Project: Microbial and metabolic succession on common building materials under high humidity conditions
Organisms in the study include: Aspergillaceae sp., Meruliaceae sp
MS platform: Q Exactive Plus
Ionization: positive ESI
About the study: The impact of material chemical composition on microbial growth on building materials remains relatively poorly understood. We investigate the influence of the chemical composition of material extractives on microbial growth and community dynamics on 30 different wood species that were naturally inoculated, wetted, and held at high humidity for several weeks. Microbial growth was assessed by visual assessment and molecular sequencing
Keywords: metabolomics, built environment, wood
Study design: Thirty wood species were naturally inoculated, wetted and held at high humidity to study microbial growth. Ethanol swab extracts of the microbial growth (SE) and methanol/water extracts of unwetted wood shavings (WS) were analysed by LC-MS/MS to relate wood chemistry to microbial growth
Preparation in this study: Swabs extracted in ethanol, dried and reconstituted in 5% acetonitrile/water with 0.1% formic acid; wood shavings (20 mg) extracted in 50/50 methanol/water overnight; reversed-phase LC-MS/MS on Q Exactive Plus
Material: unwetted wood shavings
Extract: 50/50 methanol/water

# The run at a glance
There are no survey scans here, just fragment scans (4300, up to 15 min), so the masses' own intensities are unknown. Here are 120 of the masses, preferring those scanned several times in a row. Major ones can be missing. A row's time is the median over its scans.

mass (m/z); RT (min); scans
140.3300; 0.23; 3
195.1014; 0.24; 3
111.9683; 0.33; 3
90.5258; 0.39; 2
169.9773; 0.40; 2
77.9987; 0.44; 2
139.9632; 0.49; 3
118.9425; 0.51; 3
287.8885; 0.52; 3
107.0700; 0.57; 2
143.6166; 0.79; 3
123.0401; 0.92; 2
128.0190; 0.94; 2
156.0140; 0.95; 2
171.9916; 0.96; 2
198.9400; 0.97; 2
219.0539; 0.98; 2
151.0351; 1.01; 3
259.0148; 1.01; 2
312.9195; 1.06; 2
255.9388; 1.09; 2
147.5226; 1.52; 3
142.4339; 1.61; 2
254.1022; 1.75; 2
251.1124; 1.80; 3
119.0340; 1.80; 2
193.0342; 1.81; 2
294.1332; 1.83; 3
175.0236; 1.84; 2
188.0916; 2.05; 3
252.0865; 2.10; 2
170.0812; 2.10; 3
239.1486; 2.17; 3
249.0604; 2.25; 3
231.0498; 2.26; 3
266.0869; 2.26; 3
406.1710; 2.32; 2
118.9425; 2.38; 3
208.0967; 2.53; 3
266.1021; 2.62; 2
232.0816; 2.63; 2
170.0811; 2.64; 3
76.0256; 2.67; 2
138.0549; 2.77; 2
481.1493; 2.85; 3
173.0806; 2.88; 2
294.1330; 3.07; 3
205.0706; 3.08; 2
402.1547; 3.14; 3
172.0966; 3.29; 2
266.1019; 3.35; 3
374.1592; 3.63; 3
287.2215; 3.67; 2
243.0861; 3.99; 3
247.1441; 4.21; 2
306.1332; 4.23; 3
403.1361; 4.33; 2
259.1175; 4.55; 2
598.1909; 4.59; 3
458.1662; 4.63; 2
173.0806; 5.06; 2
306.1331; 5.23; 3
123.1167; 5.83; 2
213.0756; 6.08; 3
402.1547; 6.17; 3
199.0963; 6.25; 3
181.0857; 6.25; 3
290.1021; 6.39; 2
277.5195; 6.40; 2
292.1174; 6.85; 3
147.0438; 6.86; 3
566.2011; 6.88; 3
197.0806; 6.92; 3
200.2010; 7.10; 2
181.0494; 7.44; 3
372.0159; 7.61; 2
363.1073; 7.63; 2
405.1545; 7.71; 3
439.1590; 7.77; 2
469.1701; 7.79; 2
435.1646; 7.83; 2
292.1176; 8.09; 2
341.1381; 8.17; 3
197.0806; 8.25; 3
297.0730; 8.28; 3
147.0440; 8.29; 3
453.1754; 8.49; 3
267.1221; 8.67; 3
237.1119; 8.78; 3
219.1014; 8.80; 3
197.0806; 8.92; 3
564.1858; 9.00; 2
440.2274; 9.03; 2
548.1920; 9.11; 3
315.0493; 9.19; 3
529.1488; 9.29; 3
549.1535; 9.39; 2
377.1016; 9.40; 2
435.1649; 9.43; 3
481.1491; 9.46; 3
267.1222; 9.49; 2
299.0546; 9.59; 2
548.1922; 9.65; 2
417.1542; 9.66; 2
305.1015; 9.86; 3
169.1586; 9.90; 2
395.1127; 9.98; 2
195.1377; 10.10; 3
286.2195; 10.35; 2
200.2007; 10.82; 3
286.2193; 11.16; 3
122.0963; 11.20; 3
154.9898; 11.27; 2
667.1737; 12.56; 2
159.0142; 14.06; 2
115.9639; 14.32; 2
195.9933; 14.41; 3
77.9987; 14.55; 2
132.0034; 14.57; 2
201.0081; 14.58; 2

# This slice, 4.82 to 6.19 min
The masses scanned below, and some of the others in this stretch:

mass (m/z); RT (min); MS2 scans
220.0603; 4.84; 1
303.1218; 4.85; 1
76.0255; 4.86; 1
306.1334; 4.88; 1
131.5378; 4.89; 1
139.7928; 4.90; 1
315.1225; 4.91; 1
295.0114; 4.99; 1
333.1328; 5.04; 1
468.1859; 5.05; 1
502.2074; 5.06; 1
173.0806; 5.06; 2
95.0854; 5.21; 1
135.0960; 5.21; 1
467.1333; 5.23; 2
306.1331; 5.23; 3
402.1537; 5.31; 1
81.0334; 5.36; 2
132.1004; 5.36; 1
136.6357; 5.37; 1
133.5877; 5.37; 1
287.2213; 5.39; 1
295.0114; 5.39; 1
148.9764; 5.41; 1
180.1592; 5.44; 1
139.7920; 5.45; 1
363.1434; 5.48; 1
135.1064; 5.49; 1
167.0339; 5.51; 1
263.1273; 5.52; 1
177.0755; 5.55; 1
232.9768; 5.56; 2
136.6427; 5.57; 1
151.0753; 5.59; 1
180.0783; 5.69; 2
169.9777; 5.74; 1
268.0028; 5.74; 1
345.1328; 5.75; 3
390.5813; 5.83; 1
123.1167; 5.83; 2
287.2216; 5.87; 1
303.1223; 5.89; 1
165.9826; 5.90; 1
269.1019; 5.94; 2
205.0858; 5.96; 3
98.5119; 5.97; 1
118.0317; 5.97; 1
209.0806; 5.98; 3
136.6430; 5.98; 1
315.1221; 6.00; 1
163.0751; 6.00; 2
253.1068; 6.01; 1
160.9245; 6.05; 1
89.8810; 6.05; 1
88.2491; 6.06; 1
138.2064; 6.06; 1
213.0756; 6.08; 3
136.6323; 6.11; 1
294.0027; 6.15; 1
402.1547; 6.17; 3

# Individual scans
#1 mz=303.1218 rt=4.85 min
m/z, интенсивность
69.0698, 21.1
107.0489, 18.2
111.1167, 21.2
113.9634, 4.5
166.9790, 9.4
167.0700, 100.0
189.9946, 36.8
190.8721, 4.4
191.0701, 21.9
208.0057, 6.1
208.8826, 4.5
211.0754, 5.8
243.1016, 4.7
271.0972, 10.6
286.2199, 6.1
Likely formula C17H18O5 ([M+H]+, ion C17H19O5+).
Peaks:
  243.1016 = C15H15O3+ loss of C2H4O2
  211.0754 = C14H11O2+ loss of C3H8O3
  191.0701 = C11H11O3+ loss of C6H8O2
  167.0700 = C9H11O3+ loss of C8H8O2
  107.0489 = C7H7O+ loss of C10H12O4
  69.0698 = C5H9+

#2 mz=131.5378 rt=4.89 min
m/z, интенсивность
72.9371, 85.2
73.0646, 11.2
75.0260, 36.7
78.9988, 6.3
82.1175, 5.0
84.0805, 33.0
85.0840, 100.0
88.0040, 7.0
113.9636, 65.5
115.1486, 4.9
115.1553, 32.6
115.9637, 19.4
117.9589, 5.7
No formula scored well. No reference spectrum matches.

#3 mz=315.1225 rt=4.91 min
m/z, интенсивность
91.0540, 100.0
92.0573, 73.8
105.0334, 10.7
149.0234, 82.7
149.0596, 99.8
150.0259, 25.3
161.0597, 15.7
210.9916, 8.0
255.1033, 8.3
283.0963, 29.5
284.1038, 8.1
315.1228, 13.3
Likely formula C18H18O5 ([M+H]+, ion C18H19O5+).
Peaks:
  315.1228 = precursor
  283.0963 = C17H15O4+ loss of CH4O
  161.0597 = C10H9O2+ loss of C8H10O3
  149.0596 = C9H9O2+ loss of C9H10O3
  149.0234 = C8H5O3+ loss of C10H14O2
  105.0334 = C7H5O+
  91.0540 = C7H7+

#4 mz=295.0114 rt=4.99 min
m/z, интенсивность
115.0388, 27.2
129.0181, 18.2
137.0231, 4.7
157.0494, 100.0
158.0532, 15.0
Formula candidates: C9H11O9S+, score 0.75. Top candidate: [M+H]+ of C9H10O9S. Assuming C9H11O9S+: assigned product ions: 157.0494 C7H9O4+, 137.0231 C7H5O3+, 129.0181 C5H5O4+, 115.0388 C5H7O3+. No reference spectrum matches.

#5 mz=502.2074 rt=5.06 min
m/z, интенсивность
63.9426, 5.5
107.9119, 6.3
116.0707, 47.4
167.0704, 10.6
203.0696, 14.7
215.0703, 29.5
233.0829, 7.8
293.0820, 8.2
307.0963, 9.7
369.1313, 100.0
By mass alone: 167.0704 C9H11O3+, 116.0707 C5H10NO2+. Formula candidates: C21H37NNaO9S+, score 0.09. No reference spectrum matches.

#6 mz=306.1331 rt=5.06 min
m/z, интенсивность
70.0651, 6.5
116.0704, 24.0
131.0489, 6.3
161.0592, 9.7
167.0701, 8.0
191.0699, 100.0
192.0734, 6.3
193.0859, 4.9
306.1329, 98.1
[M+H]+ of C16H19NO5; best candidate, uncertain: nesocodin (oxo-form), COC1=CC(=CC=CN2CCCC2C(=O)O)C=C(OC)C1=O. Likely class: Carboxylic acids and derivatives.
Peaks:
  306.1329 = precursor
  193.0859 = C11H13O3+ loss of C5H7NO2
  191.0699 = C11H11O3+ loss of C5H9NO2
  167.0701 = C9H11O3+ loss of C7H9NO2
  161.0592 = C10H9O2+ loss of C6H11NO3
  131.0489 = C9H7O+ loss of C7H13NO4
  116.0704 = C5H10NO2+ loss of C11H10O3
  70.0651 = C4H8N+
Possible structures for C16H19NO5 [M+H]+ (probability):
  nesocodin (oxo-form), COC1=CC(=CC=CN2CCCC2C(=O)O)C=C(OC)C1=O 0.65
  none of these 0.35

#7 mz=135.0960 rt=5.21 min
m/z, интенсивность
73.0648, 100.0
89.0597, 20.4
No formula scored well. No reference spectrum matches.

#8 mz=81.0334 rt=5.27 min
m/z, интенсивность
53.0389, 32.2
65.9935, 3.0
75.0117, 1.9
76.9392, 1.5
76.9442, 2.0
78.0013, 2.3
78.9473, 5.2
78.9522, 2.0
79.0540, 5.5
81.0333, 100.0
Best ion formula, uncertain: C5H5O+.
Peaks:
  81.0333 = precursor
  53.0389 = C4H5+ loss of CO

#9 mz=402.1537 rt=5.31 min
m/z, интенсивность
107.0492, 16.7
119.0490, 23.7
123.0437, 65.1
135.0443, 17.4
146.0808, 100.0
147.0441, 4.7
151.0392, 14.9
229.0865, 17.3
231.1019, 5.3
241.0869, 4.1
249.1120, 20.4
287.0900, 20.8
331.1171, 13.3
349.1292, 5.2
By mass alone: 146.0808 C6H12NO3+, 123.0437 C7H7O2+, 107.0492 C7H7O+. No formula scored well. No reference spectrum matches.

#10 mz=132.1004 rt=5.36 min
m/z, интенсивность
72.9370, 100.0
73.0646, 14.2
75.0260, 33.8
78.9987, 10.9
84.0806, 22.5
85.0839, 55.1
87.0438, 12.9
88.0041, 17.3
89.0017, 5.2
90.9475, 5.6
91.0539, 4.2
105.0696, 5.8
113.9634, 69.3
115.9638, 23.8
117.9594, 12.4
By mass alone: 87.0438 C4H7O2+, 84.0806 C5H10N+, 73.0646 C4H9O+. Commonly read as 84.0806 (lysine or pipecolate immonium), though other structures fit. No formula scored well. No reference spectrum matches.

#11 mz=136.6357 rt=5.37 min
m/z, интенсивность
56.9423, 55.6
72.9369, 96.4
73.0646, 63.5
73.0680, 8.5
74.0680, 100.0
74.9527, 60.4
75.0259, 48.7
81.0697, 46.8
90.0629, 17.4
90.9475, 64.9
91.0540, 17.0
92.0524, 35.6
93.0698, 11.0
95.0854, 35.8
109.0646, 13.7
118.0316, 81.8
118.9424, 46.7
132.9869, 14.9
No formula scored well. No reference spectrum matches.

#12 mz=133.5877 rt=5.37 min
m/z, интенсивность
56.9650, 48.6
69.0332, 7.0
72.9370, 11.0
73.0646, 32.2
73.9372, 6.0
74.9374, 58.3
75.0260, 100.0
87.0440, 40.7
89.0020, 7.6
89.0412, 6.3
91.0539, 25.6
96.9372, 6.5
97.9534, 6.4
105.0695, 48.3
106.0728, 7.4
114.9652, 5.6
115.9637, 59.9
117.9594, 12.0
No formula scored well. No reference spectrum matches.

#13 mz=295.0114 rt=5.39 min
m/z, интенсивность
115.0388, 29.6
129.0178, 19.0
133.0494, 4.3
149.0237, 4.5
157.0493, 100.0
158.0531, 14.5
Formula candidates: C9H11O9S+, score 0.84. Top candidate: [M+H]+ of C9H10O9S. Assuming C9H11O9S+: assigned ions: 157.0493 C7H9O4+, 149.0237 C8H5O3+, 133.0494 C5H9O4+, 129.0178 C5H5O4+, 115.0388 C5H7O3+. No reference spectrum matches.

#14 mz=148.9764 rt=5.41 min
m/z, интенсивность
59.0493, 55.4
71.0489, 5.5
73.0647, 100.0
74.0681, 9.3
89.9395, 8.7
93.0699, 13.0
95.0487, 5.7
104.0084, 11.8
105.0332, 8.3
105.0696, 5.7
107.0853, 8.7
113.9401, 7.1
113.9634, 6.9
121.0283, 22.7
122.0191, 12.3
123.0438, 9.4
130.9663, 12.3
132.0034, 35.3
Neutral losses: H2O to 130.9663. No formula scored well. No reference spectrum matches.

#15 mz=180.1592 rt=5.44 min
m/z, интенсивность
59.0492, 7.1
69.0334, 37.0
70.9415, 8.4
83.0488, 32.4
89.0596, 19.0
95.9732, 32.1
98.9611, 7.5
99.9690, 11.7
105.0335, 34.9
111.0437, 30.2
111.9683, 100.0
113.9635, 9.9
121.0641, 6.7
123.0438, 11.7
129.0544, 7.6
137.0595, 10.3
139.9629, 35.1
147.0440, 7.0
Best ion formula, uncertain: C8H22NO3+. Another ion of the same compound would help confirm this. Some main peaks are unassigned, so the spectrum may be mixed.

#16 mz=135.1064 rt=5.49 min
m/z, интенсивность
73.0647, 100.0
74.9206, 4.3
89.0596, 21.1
No formula scored well. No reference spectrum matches.

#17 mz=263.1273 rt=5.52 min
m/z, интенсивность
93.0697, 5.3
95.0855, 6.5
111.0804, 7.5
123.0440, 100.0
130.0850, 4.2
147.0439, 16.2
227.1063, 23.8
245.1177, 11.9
The ion is C15H19O4+.
Peaks:
  245.1177 = C15H17O3+ loss of H2O
  227.1063 = C15H15O2+ loss of 2 H2O
  147.0439 = C9H7O2+ loss of C6H12O2
  123.0440 = C7H7O2+ loss of C8H12O2
  111.0804 = C7H11O+ loss of C8H8O3
  95.0855 = C7H11+ loss of C8H8O4
  93.0697 = C7H9+ loss of C8H10O4

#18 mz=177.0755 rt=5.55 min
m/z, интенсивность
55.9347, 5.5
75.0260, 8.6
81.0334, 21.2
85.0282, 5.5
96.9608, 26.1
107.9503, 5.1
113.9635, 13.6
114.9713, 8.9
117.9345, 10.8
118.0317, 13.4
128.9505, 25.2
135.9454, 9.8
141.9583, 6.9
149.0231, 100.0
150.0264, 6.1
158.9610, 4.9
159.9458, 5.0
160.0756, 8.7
Best ion formula, uncertain: C7H13O5+. Some main peaks are unassigned, so the spectrum may be mixed.

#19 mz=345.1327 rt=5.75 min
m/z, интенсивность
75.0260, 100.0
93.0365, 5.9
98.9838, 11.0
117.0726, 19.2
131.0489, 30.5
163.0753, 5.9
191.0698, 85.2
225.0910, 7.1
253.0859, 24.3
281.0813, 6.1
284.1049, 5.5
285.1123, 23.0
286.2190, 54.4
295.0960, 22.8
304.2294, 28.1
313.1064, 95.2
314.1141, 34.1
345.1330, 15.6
Best ion formula, uncertain: C19H21O6+.
Peaks:
  345.1330 = precursor
  314.1141 = C18H18O5+•
  313.1064 = C18H17O5+ loss of CH4O
  295.0960 = C18H15O4+
  285.1123 = C17H17O4+ loss of C2H4O2
  281.0813 = C17H13O4+
  253.0859 = C16H13O3+ loss of C3H8O3
  225.0910 = C15H13O2+ loss of C4H8O4
  191.0698 = C11H11O3+ loss of C8H10O3
  163.0753 = C10H11O2+ loss of C9H10O4
  131.0489 = C9H7O+

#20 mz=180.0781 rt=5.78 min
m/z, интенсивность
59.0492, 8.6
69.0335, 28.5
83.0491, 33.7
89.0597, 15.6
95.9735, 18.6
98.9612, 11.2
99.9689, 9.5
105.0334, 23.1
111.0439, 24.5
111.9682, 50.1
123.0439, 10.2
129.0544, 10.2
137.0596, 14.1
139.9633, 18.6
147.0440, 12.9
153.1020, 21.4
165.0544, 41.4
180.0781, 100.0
By mass alone: 137.0596 C8H9O2+, 123.0439 C7H7O2+, 111.0439 C6H7O2+, 89.0597 C4H9O2+, 83.0491 C5H7O+, 69.0335 C4H5O+, 59.0492 C3H7O+. Commonly read as 89.0597 (polyethylene glycol unit), though other structures fit. No formula scored well. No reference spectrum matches.

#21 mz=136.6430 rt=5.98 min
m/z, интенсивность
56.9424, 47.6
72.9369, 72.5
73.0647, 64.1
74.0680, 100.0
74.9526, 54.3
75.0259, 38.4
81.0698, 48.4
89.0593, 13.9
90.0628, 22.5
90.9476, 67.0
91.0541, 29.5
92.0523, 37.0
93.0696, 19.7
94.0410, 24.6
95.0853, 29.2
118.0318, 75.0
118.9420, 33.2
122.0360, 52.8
No formula scored well. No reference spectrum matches.

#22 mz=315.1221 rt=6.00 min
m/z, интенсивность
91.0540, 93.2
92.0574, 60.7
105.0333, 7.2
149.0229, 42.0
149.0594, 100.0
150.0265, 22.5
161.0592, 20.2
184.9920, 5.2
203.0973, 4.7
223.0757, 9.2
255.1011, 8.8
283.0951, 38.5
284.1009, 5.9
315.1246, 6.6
Likely formula C18H18O5 ([M+H]+, ion C18H19O5+).
Peaks:
  315.1246 = precursor
  283.0951 = C17H15O4+ loss of CH4O
  255.1011 = C16H15O3+ loss of C2H4O2
  223.0757 = C15H11O2+ loss of C3H8O3
  161.0592 = C10H9O2+ loss of C8H10O3
  149.0594 = C9H9O2+ loss of C9H10O3
  149.0229 = C8H5O3+ loss of C10H14O2
  105.0333 = C7H5O+
  91.0540 = C7H7+

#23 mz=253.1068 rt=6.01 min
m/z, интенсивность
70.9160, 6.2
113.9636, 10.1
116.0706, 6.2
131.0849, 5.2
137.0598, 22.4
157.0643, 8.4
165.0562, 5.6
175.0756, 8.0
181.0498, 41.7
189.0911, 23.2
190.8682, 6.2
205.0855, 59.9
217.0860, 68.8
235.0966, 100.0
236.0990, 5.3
Likely formula C13H16O5 ([M+H]+, ion C13H17O5+).
Peaks:
  235.0966 = C13H15O4+ loss of H2O
  217.0860 = C13H13O3+ loss of 2 H2O
  205.0855 = C12H13O3+ loss of CH4O2
  189.0911 = C12H13O2+ loss of CH2O2 + H2O
  181.0498 = C9H9O4+ loss of C4H8O
  175.0756 = C11H11O2+ loss of C2H6O3
  157.0643 = C11H9O+
  137.0598 = C8H9O2+ loss of C5H8O3
  131.0849 = C10H11+ loss of C3H6O5

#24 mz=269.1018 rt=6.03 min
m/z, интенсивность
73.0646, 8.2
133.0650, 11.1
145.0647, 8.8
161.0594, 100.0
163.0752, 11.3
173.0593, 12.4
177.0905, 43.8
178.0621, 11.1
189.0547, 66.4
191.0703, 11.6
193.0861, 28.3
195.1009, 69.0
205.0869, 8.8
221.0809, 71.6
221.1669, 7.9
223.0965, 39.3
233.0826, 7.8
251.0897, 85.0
Likely formula C13H16O6 ([M+H]+, ion C13H17O6+).
Peaks:
  223.0965 = C12H15O4+ loss of CH2O2
  221.0809 = C12H13O4+ loss of CH4O2
  195.1009 = C11H15O3+ loss of C2H2O3
  193.0861 = C11H13O3+ loss of C2H4O3
  191.0703 = C11H11O3+ loss of C2H6O3
  189.0547 = C11H9O3+
  178.0621 = C10H10O3+•
  177.0905 = C11H13O2+ loss of C2H4O4
  173.0593 = C11H9O2+
  163.0752 = C10H11O2+ loss of C3H6O4
  161.0594 = C10H9O2+ loss of C3H8O4
  145.0647 = C10H9O+ loss of C3H8O5
  133.0650 = C9H9O+ loss of C4H8O5
  73.0646 = C4H9O+ loss of C9H8O5

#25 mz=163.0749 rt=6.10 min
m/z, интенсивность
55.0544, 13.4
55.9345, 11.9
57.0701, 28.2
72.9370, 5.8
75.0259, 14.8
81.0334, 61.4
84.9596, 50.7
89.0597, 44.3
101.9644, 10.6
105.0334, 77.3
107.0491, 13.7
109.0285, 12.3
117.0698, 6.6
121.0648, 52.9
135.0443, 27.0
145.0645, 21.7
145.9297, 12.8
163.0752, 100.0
Likely formula C10H10O2 ([M+H]+, ion C10H11O2+).
Peaks:
  163.0752 = precursor
  145.0645 = C10H9O+ loss of H2O
  135.0443 = C8H7O2+ loss of C2H4
  121.0648 = C8H9O+ loss of C2H2O
  117.0698 = C9H9+ loss of CH2O2
  109.0285 = C6H5O2+ loss of C4H6
  107.0491 = C7H7O+ loss of C3H4O
  105.0334 = C7H5O+ loss of C3H6O
  81.0334 = C5H5O+ loss of C5H6O
  55.0544 = C4H7+ loss of C6H4O2
Possible structures for C10H10O2 [M+H]+ (probability):
  Benzoylacetone, CC(=O)CC(=O)c1ccccc1 0.16
  none of these 0.84

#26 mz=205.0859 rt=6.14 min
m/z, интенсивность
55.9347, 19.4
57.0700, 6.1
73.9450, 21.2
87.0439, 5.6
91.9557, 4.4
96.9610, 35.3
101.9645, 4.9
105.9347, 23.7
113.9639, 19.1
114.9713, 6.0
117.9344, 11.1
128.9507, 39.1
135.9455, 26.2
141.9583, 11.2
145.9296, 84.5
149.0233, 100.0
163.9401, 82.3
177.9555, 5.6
[M+H-H2O]+ of C12H14O4; best candidate, uncertain: Monobutyl phthalate, CCCCOC(=O)c1ccccc1C(=O)O. Some main peaks are unassigned, so the spectrum may be mixed.

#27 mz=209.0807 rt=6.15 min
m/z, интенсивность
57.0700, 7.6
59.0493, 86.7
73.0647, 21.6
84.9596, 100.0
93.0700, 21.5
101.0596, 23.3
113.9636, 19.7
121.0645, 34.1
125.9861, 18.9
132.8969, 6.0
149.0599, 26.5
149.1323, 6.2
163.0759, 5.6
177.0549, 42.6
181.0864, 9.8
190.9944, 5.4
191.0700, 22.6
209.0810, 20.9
The ion is C11H13O4+.
Peaks:
  209.0810 = precursor
  191.0700 = C11H11O3+ loss of H2O
  181.0864 = C10H13O3+ loss of CO
  177.0549 = C10H9O3+ loss of CH4O
  163.0759 = C10H11O2+ loss of CH2O2
  149.0599 = C9H9O2+ loss of C2H4O2
  121.0645 = C8H9O+ loss of C3H4O3
  101.0596 = C5H9O2+ loss of C6H4O2
  93.0700 = C7H9+ loss of C4H4O4
  73.0647 = C4H9O+ loss of C7H4O3
  59.0493 = C3H7O+ loss of C8H6O3
  57.0700 = C4H9+ loss of C7H4O4
Possible structures for C11H12O4 [M+H]+ (probability):
  Sinapaldehyde, COc1cc(C=CC=O)cc(OC)c1O 0.19
  Methyl ferulate, COC(=O)C=Cc1ccc(O)c(OC)c1 0.06
  none of these 0.75

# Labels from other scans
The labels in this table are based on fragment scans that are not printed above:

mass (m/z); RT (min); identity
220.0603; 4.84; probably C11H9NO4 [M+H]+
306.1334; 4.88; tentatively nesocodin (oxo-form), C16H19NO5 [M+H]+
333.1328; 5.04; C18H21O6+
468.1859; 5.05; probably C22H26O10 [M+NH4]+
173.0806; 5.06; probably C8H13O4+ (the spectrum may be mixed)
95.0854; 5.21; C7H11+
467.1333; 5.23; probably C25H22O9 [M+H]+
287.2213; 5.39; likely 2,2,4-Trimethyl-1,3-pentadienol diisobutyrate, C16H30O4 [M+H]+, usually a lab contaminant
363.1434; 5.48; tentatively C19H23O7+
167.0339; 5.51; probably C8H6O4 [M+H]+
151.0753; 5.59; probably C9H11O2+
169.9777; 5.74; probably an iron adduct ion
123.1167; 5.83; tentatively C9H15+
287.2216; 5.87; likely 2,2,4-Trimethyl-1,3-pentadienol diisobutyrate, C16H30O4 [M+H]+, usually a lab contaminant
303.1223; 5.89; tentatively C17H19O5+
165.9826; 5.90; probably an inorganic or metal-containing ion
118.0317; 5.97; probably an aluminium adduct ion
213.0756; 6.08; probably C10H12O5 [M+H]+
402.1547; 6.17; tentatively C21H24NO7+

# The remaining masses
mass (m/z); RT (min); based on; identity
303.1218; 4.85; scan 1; probably C17H18O5 [M+H]+
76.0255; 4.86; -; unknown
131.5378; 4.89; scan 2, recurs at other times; unknown (perhaps background, or a peak's tail)
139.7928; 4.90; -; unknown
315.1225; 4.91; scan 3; probably C18H18O5 [M+H]+
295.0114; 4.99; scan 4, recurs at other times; unknown (perhaps background, or a peak's tail)
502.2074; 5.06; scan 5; unknown
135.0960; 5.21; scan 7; unknown
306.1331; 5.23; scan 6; tentatively nesocodin (oxo-form), C16H19NO5 [M+H]+
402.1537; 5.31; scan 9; unknown
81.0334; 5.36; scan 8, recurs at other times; tentatively C5H5O+ (perhaps background, or a peak's tail)
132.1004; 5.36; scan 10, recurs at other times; unknown (perhaps background, or a peak's tail)
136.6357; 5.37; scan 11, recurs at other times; unknown (perhaps background, or a peak's tail)
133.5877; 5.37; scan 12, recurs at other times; unknown (perhaps background, or a peak's tail)
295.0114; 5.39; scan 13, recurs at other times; unknown (perhaps background, or a peak's tail)
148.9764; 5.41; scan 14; unknown
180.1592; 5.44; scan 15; tentatively C8H22NO3+ (the spectrum may be mixed)
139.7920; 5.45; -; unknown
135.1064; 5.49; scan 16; unknown
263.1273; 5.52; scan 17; C15H19O4+
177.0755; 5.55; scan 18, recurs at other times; tentatively C7H13O5+ (the spectrum may be mixed) (perhaps background, or a peak's tail)
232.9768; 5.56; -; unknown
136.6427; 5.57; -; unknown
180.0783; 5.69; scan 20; unknown
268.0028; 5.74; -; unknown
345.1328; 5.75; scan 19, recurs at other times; tentatively C19H21O6+ (perhaps background, or a peak's tail)
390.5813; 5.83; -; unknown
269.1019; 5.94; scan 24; probably C13H16O6 [M+H]+
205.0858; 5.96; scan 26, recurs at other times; tentatively Monobutyl phthalate, C12H14O4 [M+H-H2O]+ (the spectrum may be mixed), usually a lab contaminant (perhaps background, or a peak's tail)
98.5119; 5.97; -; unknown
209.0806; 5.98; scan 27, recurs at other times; C11H13O4+ (perhaps background, or a peak's tail)
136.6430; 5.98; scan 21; unknown
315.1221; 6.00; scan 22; probably C18H18O5 [M+H]+
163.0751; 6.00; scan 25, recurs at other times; probably C10H10O2 [M+H]+ (perhaps background, or a peak's tail)
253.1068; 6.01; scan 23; probably C13H16O5 [M+H]+
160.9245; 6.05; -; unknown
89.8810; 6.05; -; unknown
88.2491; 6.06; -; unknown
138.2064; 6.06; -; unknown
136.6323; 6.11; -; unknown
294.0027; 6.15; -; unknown